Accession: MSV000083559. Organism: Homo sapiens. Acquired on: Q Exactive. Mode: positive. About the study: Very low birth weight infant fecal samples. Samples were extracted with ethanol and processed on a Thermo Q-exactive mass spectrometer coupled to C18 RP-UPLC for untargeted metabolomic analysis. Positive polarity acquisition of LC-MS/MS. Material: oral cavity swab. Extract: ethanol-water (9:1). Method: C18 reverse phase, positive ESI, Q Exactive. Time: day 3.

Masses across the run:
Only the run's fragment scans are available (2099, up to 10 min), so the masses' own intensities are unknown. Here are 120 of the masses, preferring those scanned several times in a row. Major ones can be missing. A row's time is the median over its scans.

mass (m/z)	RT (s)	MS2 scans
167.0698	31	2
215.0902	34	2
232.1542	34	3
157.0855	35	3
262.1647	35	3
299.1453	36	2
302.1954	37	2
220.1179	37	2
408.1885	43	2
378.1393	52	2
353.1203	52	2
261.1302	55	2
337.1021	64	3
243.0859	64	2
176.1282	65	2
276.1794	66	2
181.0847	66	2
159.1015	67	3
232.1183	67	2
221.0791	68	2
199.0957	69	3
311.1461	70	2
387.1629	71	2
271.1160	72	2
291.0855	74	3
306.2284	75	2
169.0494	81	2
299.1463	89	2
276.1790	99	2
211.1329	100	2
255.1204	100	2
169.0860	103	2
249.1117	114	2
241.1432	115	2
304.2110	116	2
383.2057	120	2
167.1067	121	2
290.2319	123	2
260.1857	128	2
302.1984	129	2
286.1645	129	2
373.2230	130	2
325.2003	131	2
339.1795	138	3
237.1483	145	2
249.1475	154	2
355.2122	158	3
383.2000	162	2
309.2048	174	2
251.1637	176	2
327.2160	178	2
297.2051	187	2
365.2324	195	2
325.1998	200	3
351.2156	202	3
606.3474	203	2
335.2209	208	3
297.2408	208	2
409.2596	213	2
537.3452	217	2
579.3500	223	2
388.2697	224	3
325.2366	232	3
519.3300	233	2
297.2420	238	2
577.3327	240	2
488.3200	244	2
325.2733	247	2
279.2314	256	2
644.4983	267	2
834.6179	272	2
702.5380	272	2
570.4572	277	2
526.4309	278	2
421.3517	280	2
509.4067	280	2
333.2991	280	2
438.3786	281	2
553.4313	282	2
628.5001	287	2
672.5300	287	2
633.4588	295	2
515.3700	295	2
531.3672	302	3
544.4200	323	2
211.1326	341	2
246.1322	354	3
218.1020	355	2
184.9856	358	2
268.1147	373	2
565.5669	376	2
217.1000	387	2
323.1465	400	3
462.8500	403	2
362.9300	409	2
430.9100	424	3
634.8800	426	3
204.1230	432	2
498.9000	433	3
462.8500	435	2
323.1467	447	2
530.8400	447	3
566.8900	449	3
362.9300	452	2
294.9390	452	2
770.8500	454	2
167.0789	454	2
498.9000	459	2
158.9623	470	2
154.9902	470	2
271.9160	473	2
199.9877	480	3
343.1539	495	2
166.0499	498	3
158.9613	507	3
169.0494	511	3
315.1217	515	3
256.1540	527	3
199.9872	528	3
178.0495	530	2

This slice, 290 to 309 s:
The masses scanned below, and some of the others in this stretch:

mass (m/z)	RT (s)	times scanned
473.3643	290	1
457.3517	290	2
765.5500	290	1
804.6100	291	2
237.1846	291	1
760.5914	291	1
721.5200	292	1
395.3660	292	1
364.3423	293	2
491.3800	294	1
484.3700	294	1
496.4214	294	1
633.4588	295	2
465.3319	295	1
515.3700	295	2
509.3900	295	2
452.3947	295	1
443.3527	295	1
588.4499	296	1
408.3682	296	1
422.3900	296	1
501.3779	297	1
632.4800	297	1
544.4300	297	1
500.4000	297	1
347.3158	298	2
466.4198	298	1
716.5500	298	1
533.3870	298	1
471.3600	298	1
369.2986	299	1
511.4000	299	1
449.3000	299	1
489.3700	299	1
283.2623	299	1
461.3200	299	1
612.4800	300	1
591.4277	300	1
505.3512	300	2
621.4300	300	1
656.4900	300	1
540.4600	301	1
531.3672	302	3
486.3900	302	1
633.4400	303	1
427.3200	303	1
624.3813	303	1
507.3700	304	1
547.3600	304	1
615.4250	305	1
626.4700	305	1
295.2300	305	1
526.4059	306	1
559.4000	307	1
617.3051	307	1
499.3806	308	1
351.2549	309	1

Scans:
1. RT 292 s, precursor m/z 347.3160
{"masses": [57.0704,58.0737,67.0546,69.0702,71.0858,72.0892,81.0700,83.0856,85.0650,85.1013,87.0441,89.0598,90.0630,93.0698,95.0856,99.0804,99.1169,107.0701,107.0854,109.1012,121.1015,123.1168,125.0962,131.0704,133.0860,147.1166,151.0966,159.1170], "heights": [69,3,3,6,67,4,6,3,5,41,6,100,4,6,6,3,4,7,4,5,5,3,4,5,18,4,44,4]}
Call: Tentative composition C20H43O4+. Confidence 0.70.
Peak assignments:
  57.0704 = C4H9+
  69.0702 = C5H9+
  71.0858 = C5H11+
  81.0700 = C6H9+
  85.0650 = C5H9O+
  85.1013 = C6H13+
  87.0441 = C4H7O2+
  93.0698 = C7H9+
  95.0856 = C7H11+
  99.1169 = C7H15+
  107.0701 = C4H11O3+
  107.0854 = C8H11+
  109.1012 = C8H13+
  131.0704 = C6H11O3+
  151.0966 = C6H15O4+
Chance of each structure for C20H42O4 [M+H]+:
  2-[2-(2-tetradecoxyethoxy)ethoxy]ethanol, CCCCCCCCCCCCCCOCCOCCOCCO: 0.43
  not listed: 0.57

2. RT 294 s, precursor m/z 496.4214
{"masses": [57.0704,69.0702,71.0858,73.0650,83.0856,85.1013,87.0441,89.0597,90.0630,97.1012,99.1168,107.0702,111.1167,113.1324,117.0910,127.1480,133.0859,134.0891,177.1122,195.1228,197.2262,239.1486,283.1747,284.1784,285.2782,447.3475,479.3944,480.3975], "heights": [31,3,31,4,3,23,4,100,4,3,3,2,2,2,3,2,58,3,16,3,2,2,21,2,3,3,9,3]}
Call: [M+NH4]+ of C26H54O7; a weak lead is 3,6,9,12,15,18-Hexaoxadotriacontan-1-ol, CCCCCCCCCCCCCCOCCOCCOCCOCCOCCOCCO or something close to it. Confidence 0.58. Class: Organooxygen compounds.
Peak assignments:
  57.0704 = C4H9+
  71.0858 = C5H11+
  85.1013 = C6H13+
  283.1747 = C12H27O7+
  479.3944 = C26H55O7+

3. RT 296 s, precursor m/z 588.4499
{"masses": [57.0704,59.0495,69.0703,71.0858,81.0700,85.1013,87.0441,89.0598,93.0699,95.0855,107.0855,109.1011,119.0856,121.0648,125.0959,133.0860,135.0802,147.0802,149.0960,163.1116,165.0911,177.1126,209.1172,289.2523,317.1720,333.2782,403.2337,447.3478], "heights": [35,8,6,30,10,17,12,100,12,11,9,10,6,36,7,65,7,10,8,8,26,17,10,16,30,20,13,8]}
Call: [M+NH4]+ of C32H58O8; a weak lead is CCCCCCCCCCCCc1ccc(OCCOCCOCCOCCOCCOCCOCCO)cc1 or something close to it. Confidence 0.52.
Peak assignments:
  57.0704 = C4H9+
  59.0495 = C3H7O+
  69.0703 = C5H9+
  71.0858 = C5H11+
  81.0700 = C6H9+
  85.1013 = C6H13+
  87.0441 = C4H7O2+
  93.0699 = C7H9+
  95.0855 = C7H11+
  107.0855 = C8H11+
  109.1011 = C8H13+
  119.0856 = C9H11+
  121.0648 = C8H9O+
  147.0802 = C10H11O+
  163.1116 = C11H15O+
  165.0911 = C10H13O2+
  209.1172 = C12H17O3+
  289.2523 = C20H33O+
  317.1720 = C19H25O4+
  403.2337 = C20H35O8+
Chance of each structure for C32H58O8 [M+NH4]+:
  CCCCCCCCCCCCc1ccc(OCCOCCOCCOCCOCCOCCOCCO)cc1: 0.09
  CCCCCCCCCCC(C)c1ccc(OCCOCCOCCOCCOCCOCCOCCO)cc1 (in silico): 0.03
  not listed: 0.88

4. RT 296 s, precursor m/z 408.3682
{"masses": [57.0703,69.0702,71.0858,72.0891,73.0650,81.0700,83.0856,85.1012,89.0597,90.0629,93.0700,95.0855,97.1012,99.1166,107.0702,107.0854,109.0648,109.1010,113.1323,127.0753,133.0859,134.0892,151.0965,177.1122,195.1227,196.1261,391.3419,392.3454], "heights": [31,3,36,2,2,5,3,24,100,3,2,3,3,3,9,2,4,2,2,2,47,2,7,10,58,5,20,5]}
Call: [M+NH4]+ of C22H46O5; a weak lead is 2-[2-[2-(2-tetradecoxyethoxy)ethoxy]ethoxy]ethanol, CCCCCCCCCCCCCCOCCOCCOCCOCCO or something close to it. Confidence 0.69. Class: Organooxygen compounds.
Peak assignments:
  57.0703 = C4H9+
  71.0858 = C5H11+
  81.0700 = C6H9+
  85.1012 = C6H13+
  107.0702 = C4H11O3+
  109.0648 = C7H9O+
  151.0965 = C6H15O4+
  195.1227 = C8H19O5+
  391.3419 = C22H47O5+

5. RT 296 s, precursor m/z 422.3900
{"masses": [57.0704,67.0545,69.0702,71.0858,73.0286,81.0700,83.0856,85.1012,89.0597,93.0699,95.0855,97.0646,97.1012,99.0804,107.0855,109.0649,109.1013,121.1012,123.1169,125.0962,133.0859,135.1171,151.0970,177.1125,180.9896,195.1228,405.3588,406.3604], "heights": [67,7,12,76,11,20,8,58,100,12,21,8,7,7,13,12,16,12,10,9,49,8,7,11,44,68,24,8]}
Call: Fragments with one fitting formula: 135.1171 C10H15+, 123.1169 C9H15+, 109.1013 C8H13+, 107.0855 C8H11+, 97.1012 C7H13+, 95.0855 C7H11+, 93.0699 C7H9+, 89.0597 C4H9O2+, 85.1012 C6H13+, 83.0856 C6H11+, 81.0700 C6H9+, 73.0286 C3H5O2+, 71.0858 C5H11+, 69.0702 C5H9+, 67.0545 C5H7+, 57.0704 C4H9+.

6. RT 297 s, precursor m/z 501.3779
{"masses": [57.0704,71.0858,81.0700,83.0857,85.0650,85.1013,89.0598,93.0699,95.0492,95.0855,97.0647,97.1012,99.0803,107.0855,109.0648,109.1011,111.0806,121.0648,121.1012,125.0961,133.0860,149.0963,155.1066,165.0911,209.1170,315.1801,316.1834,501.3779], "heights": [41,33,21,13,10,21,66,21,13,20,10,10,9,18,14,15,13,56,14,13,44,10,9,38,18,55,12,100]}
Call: Comes out with scan 2, and together they fit one molecule, C26H54O7, as [M+NH4]+ there and [M+Na]+ here. The ion is then C26H54NaO7+.
Peak assignments:
  57.0704 = C4H9+
  71.0858 = C5H11+
  81.0700 = C6H9+
  83.0857 = C6H11+
  85.0650 = C5H9O+
  85.1013 = C6H13+
  93.0699 = C7H9+
  95.0492 = C6H7O+
  95.0855 = C7H11+
  97.0647 = C6H9O+
  97.1012 = C7H13+
  99.0803 = C6H11O+
  107.0855 = C8H11+
  109.0648 = C7H9O+
  109.1011 = C8H13+
  111.0806 = C7H11O+
  121.0648 = C8H9O+
  155.1066 = C9H15O2+
  165.0911 = C10H13O2+
  209.1170 = C12H17O3+
  315.1801 = C14H28NaO6+
  501.3779 = precursor

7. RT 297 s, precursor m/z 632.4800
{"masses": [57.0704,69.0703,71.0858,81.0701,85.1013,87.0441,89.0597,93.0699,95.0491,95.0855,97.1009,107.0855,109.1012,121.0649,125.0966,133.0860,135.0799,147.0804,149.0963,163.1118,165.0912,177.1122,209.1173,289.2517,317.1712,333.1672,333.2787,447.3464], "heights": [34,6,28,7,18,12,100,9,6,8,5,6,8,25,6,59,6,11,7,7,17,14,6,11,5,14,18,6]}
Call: Fragments with one fitting formula: 109.1012 C8H13+, 107.0855 C8H11+, 95.0855 C7H11+, 93.0699 C7H9+, 89.0597 C4H9O2+, 87.0441 C4H7O2+, 85.1013 C6H13+, 81.0701 C6H9+, 71.0858 C5H11+, 69.0703 C5H9+, 57.0704 C4H9+.

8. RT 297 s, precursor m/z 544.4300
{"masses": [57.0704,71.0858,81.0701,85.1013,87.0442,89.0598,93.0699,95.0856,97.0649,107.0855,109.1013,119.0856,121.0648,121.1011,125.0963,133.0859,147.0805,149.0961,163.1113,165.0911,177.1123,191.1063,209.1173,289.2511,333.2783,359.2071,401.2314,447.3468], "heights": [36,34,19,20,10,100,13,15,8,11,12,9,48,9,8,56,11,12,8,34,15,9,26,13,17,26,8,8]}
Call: Fragments with one fitting formula: 119.0856 C9H11+, 109.1013 C8H13+, 107.0855 C8H11+, 95.0856 C7H11+, 93.0699 C7H9+, 89.0598 C4H9O2+, 87.0442 C4H7O2+, 85.1013 C6H13+, 81.0701 C6H9+, 71.0858 C5H11+, 57.0704 C4H9+. Tentative formulas, best first: C29H58N3O6+ 0.14.

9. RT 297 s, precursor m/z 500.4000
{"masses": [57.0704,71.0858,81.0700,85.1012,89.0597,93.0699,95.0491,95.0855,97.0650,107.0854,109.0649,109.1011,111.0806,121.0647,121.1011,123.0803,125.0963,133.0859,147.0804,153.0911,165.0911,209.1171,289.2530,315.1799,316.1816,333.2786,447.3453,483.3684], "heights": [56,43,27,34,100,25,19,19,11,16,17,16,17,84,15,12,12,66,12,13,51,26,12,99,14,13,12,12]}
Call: Fragments with one fitting formula: 109.1011 C8H13+, 107.0854 C8H11+, 95.0855 C7H11+, 93.0699 C7H9+, 89.0597 C4H9O2+, 85.1012 C6H13+, 81.0700 C6H9+, 71.0858 C5H11+, 57.0704 C4H9+.

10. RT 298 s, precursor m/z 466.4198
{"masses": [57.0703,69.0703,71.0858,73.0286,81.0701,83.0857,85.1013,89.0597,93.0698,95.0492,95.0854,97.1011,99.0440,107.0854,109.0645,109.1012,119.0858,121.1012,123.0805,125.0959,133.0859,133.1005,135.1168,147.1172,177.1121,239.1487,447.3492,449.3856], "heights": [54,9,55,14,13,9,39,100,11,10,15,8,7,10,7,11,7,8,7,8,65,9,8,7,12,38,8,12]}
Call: Fragments with one fitting formula: 147.1172 C11H15+, 135.1168 C10H15+, 119.0858 C9H11+, 109.1012 C8H13+, 107.0854 C8H11+, 97.1011 C7H13+, 95.0854 C7H11+, 93.0698 C7H9+, 89.0597 C4H9O2+, 85.1013 C6H13+, 83.0857 C6H11+, 81.0701 C6H9+, 73.0286 C3H5O2+, 71.0858 C5H11+, 69.0703 C5H9+, 57.0703 C4H9+.

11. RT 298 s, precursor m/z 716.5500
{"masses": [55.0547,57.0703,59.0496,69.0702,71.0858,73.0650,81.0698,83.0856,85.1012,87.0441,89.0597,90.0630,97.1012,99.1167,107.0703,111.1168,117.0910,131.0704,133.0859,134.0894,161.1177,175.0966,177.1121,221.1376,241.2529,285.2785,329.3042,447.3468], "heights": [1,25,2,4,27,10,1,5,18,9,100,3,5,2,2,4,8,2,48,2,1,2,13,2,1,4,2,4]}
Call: [M+NH4]+ of C36H74O12; a weak lead is CCCCCCCCCCCCCCOCCOCCOCCOCCOCCOCCOCCOCCOCCOCCOCCO or something close to it. Confidence 0.56. Class: Organooxygen compounds.
Peak assignments:
  57.0703 = C4H9+
  71.0858 = C5H11+
  73.0650 = C4H9O+
  83.0856 = C6H11+
  85.1012 = C6H13+
  87.0441 = C4H7O2+
  89.0597 = C4H9O2+
  97.1012 = C7H13+
  117.0910 = C6H13O2+
  177.1121 = C8H17O4+

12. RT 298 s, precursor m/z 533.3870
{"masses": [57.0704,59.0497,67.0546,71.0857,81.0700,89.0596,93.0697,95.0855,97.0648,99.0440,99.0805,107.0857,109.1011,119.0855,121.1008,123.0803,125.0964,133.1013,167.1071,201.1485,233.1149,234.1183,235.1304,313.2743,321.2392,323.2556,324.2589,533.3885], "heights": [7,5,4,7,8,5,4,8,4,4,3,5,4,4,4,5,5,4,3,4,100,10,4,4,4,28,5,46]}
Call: Tentative composition C32H53O6+. Another ion of the same compound would help confirm this.

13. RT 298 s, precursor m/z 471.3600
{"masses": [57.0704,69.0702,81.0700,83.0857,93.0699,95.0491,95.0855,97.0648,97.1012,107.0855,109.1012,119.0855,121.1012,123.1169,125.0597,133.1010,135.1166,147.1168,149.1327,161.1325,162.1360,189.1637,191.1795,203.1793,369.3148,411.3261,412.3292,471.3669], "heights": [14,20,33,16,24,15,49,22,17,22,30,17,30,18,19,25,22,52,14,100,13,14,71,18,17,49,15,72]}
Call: Fragments with one fitting formula: 161.1325 C12H17+, 149.1327 C11H17+, 147.1168 C11H15+, 135.1166 C10H15+, 123.1169 C9H15+, 119.0855 C9H11+, 109.1012 C8H13+, 107.0855 C8H11+, 97.1012 C7H13+, 95.0855 C7H11+, 93.0699 C7H9+, 83.0857 C6H11+, 81.0700 C6H9+, 69.0702 C5H9+, 57.0704 C4H9+. Tentative formulas, best first: C26H51N2O3S+ 0.31.

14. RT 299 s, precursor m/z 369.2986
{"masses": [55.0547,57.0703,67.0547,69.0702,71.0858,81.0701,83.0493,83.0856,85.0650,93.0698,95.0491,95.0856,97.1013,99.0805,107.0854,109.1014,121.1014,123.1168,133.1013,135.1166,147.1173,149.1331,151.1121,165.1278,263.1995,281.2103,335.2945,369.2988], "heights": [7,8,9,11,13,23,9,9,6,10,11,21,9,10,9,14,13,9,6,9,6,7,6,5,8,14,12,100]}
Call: [M+Na]+ of C20H42O4; a weak lead is 2-[2-(2-tetradecoxyethoxy)ethoxy]ethanol, CCCCCCCCCCCCCCOCCOCCOCCO or something close to it. Confidence 0.63. Class: Organooxygen compounds. Another ion of the same compound would help confirm this.
Peak assignments:
  55.0547 = C4H7+
  57.0703 = C4H9+
  67.0547 = C5H7+
  69.0702 = C5H9+
  71.0858 = C5H11+
  81.0701 = C6H9+
  83.0493 = C5H7O+
  83.0856 = C6H11+
  85.0650 = C5H9O+
  93.0698 = C7H9+
  95.0491 = C6H7O+
  95.0856 = C7H11+
  97.1013 = C7H13+
  99.0805 = C6H11O+
  107.0854 = C8H11+
  109.1014 = C8H13+
  123.1168 = C9H15+
  135.1166 = C10H15+
  147.1173 = C11H15+
  149.1331 = C11H17+
  151.1121 = C10H15O+
  165.1278 = C11H17O+
  281.2103 = C15H30NaO3+
  369.2988 = precursor

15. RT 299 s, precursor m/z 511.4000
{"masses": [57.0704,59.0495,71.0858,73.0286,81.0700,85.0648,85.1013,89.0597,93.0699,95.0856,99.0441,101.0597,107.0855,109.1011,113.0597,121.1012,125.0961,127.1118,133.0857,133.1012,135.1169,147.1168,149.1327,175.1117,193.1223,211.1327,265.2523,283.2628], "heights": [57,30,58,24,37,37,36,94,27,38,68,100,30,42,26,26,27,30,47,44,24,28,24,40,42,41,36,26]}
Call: Tentative formulas, best first: C30H55O6+ 0.53. If right, neutral C30H54O6, [M+H]+. If C30H55O6+: peaks explained: 283.2628 C18H35O2+, 265.2523 C18H33O+, 211.1327 C12H19O3+, 193.1223 C12H17O2+, 175.1117 C12H15O+, 149.1327 C11H17+, 147.1168 C11H15+, 135.1169 C10H15+, 127.1118 C8H15O+, 113.0597 C6H9O2+, 109.1011 C8H13+, 107.0855 C8H11+, 101.0597 C5H9O2+, 99.0441 C5H7O2+, 95.0856 C7H11+, 93.0699 C7H9+, 85.1013 C6H13+, 85.0648 C5H9O+, 81.0700 C6H9+, 73.0286 C3H5O2+, 71.0858 C5H11+, 59.0495 C3H7O+, 57.0704 C4H9+. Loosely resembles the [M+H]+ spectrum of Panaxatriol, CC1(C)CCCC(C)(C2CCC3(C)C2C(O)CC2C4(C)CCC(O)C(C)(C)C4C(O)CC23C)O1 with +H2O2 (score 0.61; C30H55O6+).

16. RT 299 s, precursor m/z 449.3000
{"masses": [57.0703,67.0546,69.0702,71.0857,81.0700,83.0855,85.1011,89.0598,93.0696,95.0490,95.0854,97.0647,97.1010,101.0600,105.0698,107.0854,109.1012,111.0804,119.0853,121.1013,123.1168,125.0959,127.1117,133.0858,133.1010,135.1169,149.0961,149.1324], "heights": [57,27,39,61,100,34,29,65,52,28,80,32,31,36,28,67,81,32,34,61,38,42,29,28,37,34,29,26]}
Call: Ion C28H42NaO3+, likely [M+Na]+ of C28H42O3; structure open. This scan alone may not settle the call. Confidence 0.73.
Peak assignments:
  57.0703 = C4H9+
  67.0546 = C5H7+
  69.0702 = C5H9+
  71.0857 = C5H11+
  81.0700 = C6H9+
  83.0855 = C6H11+
  85.1011 = C6H13+
  93.0696 = C7H9+
  95.0490 = C6H7O+
  95.0854 = C7H11+
  97.0647 = C6H9O+
  97.1010 = C7H13+
  101.0600 = C5H9O2+
  105.0698 = C8H9+
  107.0854 = C8H11+
  109.1012 = C8H13+
  111.0804 = C7H11O+
  119.0853 = C9H11+
  123.1168 = C9H15+
  127.1117 = C8H15O+
  135.1169 = C10H15+
  149.1324 = C11H17+

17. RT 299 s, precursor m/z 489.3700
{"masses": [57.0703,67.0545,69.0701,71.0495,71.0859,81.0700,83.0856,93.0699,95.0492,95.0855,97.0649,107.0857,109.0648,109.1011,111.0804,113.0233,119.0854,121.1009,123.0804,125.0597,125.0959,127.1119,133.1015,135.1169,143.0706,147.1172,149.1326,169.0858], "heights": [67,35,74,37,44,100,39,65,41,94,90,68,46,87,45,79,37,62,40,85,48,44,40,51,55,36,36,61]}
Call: Fragments with one fitting formula: 149.1326 C11H17+, 147.1172 C11H15+, 135.1169 C10H15+, 119.0854 C9H11+, 113.0233 C5H5O3+, 109.1011 C8H13+, 107.0857 C8H11+, 95.0855 C7H11+, 93.0699 C7H9+, 83.0856 C6H11+, 81.0700 C6H9+, 71.0859 C5H11+, 69.0701 C5H9+, 67.0545 C5H7+, 57.0703 C4H9+. Tentative formulas, best first: C27H54O5P+ 0.16; C26H53N2O4S+ 0.11; C29H49N2O4+ 0.11.

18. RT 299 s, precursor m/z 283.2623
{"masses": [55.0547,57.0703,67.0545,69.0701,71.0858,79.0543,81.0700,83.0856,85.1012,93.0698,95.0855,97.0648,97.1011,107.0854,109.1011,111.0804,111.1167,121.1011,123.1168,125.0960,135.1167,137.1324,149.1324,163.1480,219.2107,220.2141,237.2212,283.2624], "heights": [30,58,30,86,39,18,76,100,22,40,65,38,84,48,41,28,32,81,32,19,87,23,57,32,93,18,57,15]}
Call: The ion is C18H35O2+. Confidence 1.00. Class: Fatty Acyls.
Peak assignments:
  55.0547 = C4H7+
  57.0703 = C4H9+
  67.0545 = C5H7+
  69.0701 = C5H9+
  71.0858 = C5H11+
  79.0543 = C6H7+
  81.0700 = C6H9+
  83.0856 = C6H11+
  85.1012 = C6H13+
  93.0698 = C7H9+
  95.0855 = C7H11+
  97.0648 = C6H9O+
  97.1011 = C7H13+
  107.0854 = C8H11+
  109.1011 = C8H13+
  111.0804 = C7H11O+
  111.1167 = C8H15+
  123.1168 = C9H15+
  135.1167 = C10H15+
  137.1324 = C10H17+
  149.1324 = C11H17+
  219.2107 = C16H27+
  237.2212 = C16H29O+
  283.2624 = precursor

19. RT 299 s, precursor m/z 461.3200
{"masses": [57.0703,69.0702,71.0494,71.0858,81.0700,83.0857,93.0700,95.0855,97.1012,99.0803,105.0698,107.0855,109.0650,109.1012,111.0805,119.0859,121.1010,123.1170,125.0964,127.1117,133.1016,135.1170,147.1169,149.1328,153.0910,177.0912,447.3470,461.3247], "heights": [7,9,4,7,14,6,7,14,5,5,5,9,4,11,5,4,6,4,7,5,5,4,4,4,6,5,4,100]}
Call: Fragments with one fitting formula: 149.1328 C11H17+, 147.1169 C11H15+, 135.1170 C10H15+, 123.1170 C9H15+, 119.0859 C9H11+, 109.1012 C8H13+, 107.0855 C8H11+, 105.0698 C8H9+, 97.1012 C7H13+, 95.0855 C7H11+, 93.0700 C7H9+, 83.0857 C6H11+, 81.0700 C6H9+, 71.0858 C5H11+, 69.0702 C5H9+, 57.0703 C4H9+. Tentative formulas, best first: C23H45N2O7+ 0.11.

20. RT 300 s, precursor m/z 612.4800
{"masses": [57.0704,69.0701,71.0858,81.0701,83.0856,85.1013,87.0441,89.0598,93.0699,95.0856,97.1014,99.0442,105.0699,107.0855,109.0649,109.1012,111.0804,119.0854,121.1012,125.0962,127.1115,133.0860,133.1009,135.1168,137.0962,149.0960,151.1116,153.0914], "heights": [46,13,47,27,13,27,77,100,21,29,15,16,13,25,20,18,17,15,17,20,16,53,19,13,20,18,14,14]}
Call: Tentative composition C32H67O10+. The selected precursor is its M+1 isotope peak. Confidence 0.52.

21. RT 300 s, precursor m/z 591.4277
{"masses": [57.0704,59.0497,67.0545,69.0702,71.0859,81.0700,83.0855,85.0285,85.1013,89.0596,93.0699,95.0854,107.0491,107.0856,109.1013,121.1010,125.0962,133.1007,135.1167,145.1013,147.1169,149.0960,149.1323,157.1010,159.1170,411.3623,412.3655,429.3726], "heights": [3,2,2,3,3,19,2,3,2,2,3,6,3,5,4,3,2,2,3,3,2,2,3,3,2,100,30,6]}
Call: [M+H]+ of C35H58O7; a weak lead is CCC(CCC(C)C1CCC2C3C(=O)C=C4CC(OC5OC(CO)C(O)C(O)C5O)CCC4(C)C3CCC12C)C(C)C or something close to it. Confidence 0.66. Class: Steroids and steroid derivatives.
Peak assignments:
  81.0700 = C6H9+
  95.0854 = C7H11+
  107.0856 = C8H11+
  411.3623 = C29H47O+
  429.3726 = C29H49O2+

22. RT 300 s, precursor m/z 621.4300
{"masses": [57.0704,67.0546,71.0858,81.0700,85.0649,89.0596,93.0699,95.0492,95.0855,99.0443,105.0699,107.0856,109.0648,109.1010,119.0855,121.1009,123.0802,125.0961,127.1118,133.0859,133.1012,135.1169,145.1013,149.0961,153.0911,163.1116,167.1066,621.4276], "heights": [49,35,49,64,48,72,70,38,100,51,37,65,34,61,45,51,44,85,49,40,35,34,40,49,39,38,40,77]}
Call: Fragments with one fitting formula: 145.1013 C11H13+, 135.1169 C10H15+, 119.0855 C9H11+, 109.1010 C8H13+, 107.0856 C8H11+, 105.0699 C8H9+, 95.0855 C7H11+, 93.0699 C7H9+, 89.0596 C4H9O2+, 81.0700 C6H9+, 71.0858 C5H11+, 67.0546 C5H7+, 57.0704 C4H9+.

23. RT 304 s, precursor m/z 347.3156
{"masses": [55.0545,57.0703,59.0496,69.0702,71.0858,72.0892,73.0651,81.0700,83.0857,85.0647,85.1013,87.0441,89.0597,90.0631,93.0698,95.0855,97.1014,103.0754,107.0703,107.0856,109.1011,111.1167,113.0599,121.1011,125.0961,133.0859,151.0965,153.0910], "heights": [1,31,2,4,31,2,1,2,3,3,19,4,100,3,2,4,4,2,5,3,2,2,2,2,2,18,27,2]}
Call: Elutes with scan 14, and the two masses fit one molecule, C20H42O4, as [M+Na]+ there and [M+H]+ here. Likely 2-[2-(2-tetradecoxyethoxy)ethoxy]ethanol, CCCCCCCCCCCCCCOCCOCCOCCO or a close isomer (C20H42O4, [M+H]+). Confidence 0.70. Class: Organooxygen compounds.
Peak assignments:
  57.0703 = C4H9+
  69.0702 = C5H9+
  71.0858 = C5H11+
  85.1013 = C6H13+
  107.0703 = C4H11O3+
  151.0965 = C6H15O4+

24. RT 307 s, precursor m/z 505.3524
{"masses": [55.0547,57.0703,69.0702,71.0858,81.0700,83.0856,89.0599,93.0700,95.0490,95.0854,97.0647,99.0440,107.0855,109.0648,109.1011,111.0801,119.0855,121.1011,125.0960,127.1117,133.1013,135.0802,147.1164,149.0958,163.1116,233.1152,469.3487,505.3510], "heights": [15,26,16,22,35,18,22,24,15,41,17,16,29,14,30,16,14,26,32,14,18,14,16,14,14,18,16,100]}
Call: Ion C28H50NaO6+, likely [M+Na]+ of C28H50O6; structure open. Another ion of the same compound would help confirm this. Confidence 0.78.
Peak assignments:
  55.0547 = C4H7+
  57.0703 = C4H9+
  69.0702 = C5H9+
  71.0858 = C5H11+
  81.0700 = C6H9+
  83.0856 = C6H11+
  93.0700 = C7H9+
  95.0490 = C6H7O+
  95.0854 = C7H11+
  97.0647 = C6H9O+
  99.0440 = C5H7O2+
  107.0855 = C8H11+
  109.0648 = C7H9O+
  109.1011 = C8H13+
  111.0801 = C7H11O+
  119.0855 = C9H11+
  127.1117 = C8H15O+
  147.1164 = C11H15+
  163.1116 = C11H15O+
  505.3510 = precursor

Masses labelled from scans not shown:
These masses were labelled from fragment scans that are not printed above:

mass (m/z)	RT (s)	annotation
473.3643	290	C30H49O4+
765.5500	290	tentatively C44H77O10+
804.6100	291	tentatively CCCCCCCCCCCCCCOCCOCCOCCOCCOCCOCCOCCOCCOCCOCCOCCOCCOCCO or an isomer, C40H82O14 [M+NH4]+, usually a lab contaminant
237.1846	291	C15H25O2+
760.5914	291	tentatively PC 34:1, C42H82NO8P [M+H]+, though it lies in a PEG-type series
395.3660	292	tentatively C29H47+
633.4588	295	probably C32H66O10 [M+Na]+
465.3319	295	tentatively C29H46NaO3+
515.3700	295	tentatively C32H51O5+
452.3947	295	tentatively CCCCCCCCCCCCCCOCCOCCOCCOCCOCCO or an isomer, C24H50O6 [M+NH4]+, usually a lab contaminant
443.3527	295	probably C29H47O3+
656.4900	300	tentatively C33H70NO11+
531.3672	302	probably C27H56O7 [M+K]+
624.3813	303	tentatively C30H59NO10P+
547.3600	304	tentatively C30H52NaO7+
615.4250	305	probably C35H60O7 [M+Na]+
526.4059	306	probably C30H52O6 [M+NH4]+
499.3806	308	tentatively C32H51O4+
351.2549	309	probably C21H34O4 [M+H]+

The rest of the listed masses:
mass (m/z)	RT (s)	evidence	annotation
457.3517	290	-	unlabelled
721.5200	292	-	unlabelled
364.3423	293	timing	probably [M+NH4]+ of the molecule that gives 347.3158 (likely 2-[2-(2-tetradecoxyethoxy)ethoxy]ethanol or an isomer), usually a lab contaminant
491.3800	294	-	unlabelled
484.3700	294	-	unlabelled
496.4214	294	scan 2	tentatively 3,6,9,12,15,18-Hexaoxadotriacontan-1-ol or an isomer, C26H54O7 [M+NH4]+, usually a lab contaminant
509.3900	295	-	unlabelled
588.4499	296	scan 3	tentatively CCCCCCCCCCCCc1ccc(OCCOCCOCCOCCOCCOCCOCCO)cc1 or an isomer, C32H58O8 [M+NH4]+, usually a lab contaminant
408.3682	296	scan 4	tentatively 2-[2-[2-(2-tetradecoxyethoxy)ethoxy]ethoxy]ethanol or an isomer, C22H46O5 [M+NH4]+, usually a lab contaminant
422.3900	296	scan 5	unlabelled
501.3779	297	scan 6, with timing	probably [M+Na]+ of the molecule that gives 496.4214 (tentatively 3,6,9,12,15,18-Hexaoxadotriacontan-1-ol or an isomer), usually a lab contaminant
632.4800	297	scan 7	unlabelled
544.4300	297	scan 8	unlabelled
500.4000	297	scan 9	unlabelled
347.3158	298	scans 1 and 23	likely 2-[2-(2-tetradecoxyethoxy)ethoxy]ethanol or an isomer, C20H42O4 [M+H]+, usually a lab contaminant
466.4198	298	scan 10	unlabelled
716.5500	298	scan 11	tentatively CCCCCCCCCCCCCCOCCOCCOCCOCCOCCOCCOCCOCCOCCOCCOCCO or an isomer, C36H74O12 [M+NH4]+, usually a lab contaminant
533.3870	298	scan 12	tentatively C32H53O6+
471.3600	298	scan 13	unlabelled
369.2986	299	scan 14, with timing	probably [M+Na]+ of the molecule that gives 347.3158 (likely 2-[2-(2-tetradecoxyethoxy)ethoxy]ethanol or an isomer), usually a lab contaminant
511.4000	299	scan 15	unlabelled
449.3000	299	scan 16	probably C28H42O3 [M+Na]+
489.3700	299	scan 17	unlabelled
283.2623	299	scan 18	C18H35O2+
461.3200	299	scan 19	unlabelled
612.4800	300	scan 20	perhaps an isotope peak of C32H67O10+
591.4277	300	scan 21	tentatively CCC(CCC(C)C1CCC2C3C(=O)C=C4CC(OC5OC(CO)C(O)C(O)C5O)CCC4(C)C3CCC12C)C(C)C or an isomer, C35H58O7 [M+H]+
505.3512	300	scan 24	probably C28H50O6 [M+Na]+
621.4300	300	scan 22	unlabelled
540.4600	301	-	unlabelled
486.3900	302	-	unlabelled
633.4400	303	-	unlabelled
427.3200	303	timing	probably [M+H]+ of the molecule that gives 449.3000 (C28H42O3)
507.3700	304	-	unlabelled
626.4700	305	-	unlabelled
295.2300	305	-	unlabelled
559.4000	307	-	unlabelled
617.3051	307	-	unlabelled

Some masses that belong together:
- At 294 s, 2 masses probably come from one molecule, tentatively 3,6,9,12,15,18-Hexaoxadotriacontan-1-ol or an isomer (C26H54O7), usually a lab contaminant: 496.4214 [M+NH4]+ and 501.3779 [M+Na]+.
- At 298 s, 3 masses probably come from one molecule, likely 2-[2-(2-tetradecoxyethoxy)ethoxy]ethanol or an isomer (C20H42O4), usually a lab contaminant: 347.3158 [M+H]+, 369.2986 [M+Na]+ and 364.3423 [M+NH4]+.
- At 299 s, 2 masses probably come from one molecule, C28H42O3: 449.3000 [M+Na]+ and 427.3200 [M+H]+.